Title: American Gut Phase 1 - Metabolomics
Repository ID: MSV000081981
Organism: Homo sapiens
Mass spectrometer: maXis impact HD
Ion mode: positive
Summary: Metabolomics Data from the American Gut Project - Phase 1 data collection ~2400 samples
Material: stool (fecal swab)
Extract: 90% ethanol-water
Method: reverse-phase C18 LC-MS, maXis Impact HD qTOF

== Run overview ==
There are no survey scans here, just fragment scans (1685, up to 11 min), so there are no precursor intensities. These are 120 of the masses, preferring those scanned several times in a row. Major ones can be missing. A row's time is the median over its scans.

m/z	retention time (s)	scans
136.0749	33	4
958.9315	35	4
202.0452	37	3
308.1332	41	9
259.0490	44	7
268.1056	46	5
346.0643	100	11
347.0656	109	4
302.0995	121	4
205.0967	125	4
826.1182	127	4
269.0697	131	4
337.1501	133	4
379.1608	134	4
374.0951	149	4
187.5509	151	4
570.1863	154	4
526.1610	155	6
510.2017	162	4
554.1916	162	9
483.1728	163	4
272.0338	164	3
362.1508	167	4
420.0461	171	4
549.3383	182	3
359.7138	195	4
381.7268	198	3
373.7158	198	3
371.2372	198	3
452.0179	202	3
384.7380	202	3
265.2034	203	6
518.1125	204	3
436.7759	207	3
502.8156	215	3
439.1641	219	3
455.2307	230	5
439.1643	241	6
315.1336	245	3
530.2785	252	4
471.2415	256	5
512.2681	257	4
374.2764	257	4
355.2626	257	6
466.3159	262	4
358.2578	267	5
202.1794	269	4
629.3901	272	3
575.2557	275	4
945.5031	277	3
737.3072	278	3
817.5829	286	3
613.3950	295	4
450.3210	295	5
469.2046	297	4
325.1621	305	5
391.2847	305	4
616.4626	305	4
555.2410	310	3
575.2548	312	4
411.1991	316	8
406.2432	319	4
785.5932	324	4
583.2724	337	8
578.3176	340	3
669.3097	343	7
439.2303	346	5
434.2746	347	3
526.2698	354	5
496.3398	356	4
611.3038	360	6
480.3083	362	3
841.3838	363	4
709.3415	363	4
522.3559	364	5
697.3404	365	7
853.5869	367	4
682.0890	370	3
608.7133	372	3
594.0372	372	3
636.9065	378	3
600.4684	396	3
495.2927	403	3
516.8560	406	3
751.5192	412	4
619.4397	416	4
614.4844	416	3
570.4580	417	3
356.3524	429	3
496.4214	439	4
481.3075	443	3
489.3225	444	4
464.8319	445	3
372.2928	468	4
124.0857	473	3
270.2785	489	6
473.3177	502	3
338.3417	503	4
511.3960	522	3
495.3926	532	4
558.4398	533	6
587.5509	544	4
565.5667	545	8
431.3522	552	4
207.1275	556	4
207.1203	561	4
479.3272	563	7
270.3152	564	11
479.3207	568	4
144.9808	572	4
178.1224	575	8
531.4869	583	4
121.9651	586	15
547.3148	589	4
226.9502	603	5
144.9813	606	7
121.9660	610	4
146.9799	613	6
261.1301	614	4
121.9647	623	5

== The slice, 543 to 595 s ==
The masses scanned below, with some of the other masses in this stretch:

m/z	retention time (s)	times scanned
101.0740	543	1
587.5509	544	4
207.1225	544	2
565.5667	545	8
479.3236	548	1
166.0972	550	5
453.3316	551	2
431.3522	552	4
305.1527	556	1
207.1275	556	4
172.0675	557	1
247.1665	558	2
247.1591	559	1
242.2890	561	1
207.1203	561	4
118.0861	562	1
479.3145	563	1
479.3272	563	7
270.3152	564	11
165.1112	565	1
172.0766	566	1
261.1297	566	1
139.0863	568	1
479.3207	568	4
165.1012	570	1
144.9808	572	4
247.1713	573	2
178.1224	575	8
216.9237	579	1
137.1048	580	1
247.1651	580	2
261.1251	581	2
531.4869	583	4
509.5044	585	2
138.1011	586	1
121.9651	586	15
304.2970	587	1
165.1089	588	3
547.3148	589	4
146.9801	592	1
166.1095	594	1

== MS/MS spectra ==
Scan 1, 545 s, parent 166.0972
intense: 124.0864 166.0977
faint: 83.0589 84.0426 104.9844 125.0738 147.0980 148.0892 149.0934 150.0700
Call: Likely formula C8H11N3O ([M+H]+, ion C8H12N3O+). A better scan would help confirm this. (p = 0.93).
Possible structures for C8H11N3O [M+H]+ (probability): 0.07 CC(=O)Nc1cnc(C)nc1C (in silico); 0.06 N-(2,5-dimethylpyrimidin-4-yl)acetamide, CC(=O)Nc1nc(C)ncc1C (in silico); 0.05 N-(4,6-dimethylpyrimidin-2-yl)acetamide, CC(=O)Nc1nc(C)cc(C)n1; 0.05 1-(4,6-dimethyl-1,3,5-triazin-2-yl)propan-2-one, CC(=O)Cc1nc(C)nc(C)n1; 0.77 other

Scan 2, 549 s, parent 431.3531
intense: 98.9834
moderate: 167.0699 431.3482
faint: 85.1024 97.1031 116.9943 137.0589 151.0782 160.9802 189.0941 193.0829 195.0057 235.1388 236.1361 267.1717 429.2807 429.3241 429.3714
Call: Best ion formula, uncertain: C28H47O3+. A better scan would help confirm this. Much of the strong signal is not assigned to this ion.

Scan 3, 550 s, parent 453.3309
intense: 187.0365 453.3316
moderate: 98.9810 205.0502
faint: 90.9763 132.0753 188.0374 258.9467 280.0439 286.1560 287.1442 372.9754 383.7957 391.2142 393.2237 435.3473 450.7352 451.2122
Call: Best ion formula, uncertain: C23H50O6P+. A better scan would help confirm this. (p = 0.73)

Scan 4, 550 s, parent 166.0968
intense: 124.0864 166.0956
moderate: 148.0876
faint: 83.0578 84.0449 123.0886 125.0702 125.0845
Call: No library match. Formula candidates: C8H12N3O+ 0.70. Top candidate: [M+H]+ of C8H11N3O. Assuming C8H12N3O+: peaks explained: 148.0876 C8H10N3+, 125.0702 C6H9N2O+, 124.0864 C6H10N3+. Neutral losses: C2H2O to 124.0864.

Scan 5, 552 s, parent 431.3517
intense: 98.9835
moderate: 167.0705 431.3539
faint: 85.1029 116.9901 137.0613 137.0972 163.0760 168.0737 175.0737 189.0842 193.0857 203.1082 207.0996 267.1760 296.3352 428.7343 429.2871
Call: Best ion formula, uncertain: C28H47O3+. A better scan would help confirm this. Much of the strong signal is not assigned to this ion.

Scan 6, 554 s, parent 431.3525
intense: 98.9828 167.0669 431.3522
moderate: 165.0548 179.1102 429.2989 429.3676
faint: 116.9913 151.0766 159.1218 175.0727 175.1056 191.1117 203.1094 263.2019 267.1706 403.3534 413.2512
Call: Best ion formula, uncertain: C28H47O3+. A better scan would help confirm this. Much of the strong signal is not assigned to this ion.

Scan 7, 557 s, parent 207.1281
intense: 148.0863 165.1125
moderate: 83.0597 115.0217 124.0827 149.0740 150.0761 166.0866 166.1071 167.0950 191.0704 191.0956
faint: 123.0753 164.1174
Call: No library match. Formula: undetermined.

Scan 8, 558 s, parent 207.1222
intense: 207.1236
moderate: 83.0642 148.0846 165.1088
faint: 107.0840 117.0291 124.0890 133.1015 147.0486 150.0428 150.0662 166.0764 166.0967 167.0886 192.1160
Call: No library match. Formula: undetermined. By mass alone: 166.0967 C8H12N3O+, 133.1015 C10H13+.

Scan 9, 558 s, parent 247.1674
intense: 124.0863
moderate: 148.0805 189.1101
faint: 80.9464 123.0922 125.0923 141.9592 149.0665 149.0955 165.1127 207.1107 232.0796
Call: Composition C12H19N6+; not identified further. A better scan would help confirm this. (p = 0.93)

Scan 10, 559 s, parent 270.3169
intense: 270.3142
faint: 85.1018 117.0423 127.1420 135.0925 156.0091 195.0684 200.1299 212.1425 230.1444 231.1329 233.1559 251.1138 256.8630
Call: Composition C18H40N+; not identified further. A better scan would help confirm this.

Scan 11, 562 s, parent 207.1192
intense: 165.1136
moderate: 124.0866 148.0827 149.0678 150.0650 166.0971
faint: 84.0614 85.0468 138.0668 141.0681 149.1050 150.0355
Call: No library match. Formula: undetermined.

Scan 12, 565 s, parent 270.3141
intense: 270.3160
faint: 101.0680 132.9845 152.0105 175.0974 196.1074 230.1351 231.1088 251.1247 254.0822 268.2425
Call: Composition C18H40N+; not identified further. A better scan would help confirm this.

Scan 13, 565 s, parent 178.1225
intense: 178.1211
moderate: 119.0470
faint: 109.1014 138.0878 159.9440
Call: Best ion formula, uncertain: C11H16NO+.

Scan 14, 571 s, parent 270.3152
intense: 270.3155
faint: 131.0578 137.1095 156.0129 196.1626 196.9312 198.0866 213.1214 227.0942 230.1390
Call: Best ion formula, uncertain: C18H40N+.

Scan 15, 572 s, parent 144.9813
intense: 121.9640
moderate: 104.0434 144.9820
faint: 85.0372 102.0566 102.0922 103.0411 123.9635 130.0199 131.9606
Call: Best ion formula, uncertain: C2H7ClO3P+. A better scan would help confirm this. Much of the strong signal is not assigned to this ion.

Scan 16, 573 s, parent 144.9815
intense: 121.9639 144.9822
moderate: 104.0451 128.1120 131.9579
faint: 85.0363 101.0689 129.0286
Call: Reads as inorganic or metal-containing ion. (p = 0.80)

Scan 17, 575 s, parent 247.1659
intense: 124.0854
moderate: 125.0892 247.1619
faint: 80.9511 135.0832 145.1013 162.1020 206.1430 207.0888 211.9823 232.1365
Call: Composition C12H19N6+; not identified further. A better scan would help confirm this. Much of the strong signal is not assigned to this ion.

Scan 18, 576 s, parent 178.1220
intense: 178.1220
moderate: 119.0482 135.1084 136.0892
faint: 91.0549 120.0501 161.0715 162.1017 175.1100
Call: Composition C11H16NO+; not identified further. A better scan would help confirm this.

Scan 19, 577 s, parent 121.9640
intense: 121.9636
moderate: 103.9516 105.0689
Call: Reads as inorganic or metal-containing ion. A better scan would help confirm this. (p = 0.77)

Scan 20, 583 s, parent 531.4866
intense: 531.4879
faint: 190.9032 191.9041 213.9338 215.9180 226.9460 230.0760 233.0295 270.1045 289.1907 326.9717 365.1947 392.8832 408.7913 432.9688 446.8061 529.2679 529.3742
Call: Best ion formula, uncertain: C32H64N2NaO2+. Another ion of the same compound would help confirm this.

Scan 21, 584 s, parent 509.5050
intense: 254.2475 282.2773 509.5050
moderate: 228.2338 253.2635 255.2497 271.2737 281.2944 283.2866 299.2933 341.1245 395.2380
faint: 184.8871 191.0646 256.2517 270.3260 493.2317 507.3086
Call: Best ion formula, uncertain: C32H65N2O2+. A better scan would help confirm this. (p = 0.77).
Possible structures for C32H64N2O2 [M+H]+ (probability): 0.11 N-[2-(tetradecanoylamino)ethyl]hexadecanamide, CCCCCCCCCCCCCCCC(=O)NCCNC(=O)CCCCCCCCCCCCC; 0.03 N-[4-(tetradecanoylamino)butyl]tetradecanamide, CCCCCCCCCCCCCC(=O)NCCCCNC(=O)CCCCCCCCCCCCC; 0.86 other

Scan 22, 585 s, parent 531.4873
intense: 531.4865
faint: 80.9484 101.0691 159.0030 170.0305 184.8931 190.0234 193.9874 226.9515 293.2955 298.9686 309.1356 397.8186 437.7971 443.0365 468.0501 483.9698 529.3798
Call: Composition C32H64N2NaO2+; not identified further. Another ion of the same compound would help confirm this.

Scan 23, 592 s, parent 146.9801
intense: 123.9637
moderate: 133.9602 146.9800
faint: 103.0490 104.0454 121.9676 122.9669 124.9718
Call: Reads as inorganic or metal-containing ion. (p = 0.80)

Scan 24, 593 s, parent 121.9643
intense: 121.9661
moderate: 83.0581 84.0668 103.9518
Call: Reads as inorganic or metal-containing ion. A better scan would help confirm this. (p = 0.78)

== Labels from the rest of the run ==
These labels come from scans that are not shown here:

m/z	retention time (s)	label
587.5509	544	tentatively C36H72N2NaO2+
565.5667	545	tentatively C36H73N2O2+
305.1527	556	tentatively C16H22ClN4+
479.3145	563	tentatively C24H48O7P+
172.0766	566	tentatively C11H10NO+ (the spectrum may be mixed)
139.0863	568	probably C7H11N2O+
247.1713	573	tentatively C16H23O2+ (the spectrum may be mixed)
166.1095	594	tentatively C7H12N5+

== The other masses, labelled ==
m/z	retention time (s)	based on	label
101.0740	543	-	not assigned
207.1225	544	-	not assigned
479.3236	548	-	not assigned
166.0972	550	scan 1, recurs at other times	probably C8H11N3O [M+H]+ (perhaps background, or a peak's tail)
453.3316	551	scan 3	tentatively C23H50O6P+
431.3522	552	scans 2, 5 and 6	tentatively C28H47O3+ (the spectrum may be mixed)
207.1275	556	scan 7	not assigned
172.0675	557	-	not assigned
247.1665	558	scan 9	probably C12H19N6+
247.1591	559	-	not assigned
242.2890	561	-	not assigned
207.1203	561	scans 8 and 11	not assigned
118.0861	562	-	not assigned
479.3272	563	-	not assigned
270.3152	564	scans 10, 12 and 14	probably C18H40N+
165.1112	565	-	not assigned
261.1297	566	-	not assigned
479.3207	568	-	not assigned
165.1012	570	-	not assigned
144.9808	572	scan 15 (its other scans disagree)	tentatively C2H7ClO3P+ (the spectrum may be mixed)
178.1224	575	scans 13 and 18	tentatively C11H16NO+
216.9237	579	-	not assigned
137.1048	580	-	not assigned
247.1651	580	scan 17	probably C12H19N6+ (the spectrum may be mixed)
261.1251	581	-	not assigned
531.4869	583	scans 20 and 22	tentatively C32H64N2NaO2+
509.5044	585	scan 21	tentatively C32H65N2O2+
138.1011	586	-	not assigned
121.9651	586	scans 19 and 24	probably an inorganic or metal-containing ion
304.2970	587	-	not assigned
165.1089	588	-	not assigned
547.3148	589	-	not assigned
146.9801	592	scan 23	probably an inorganic or metal-containing ion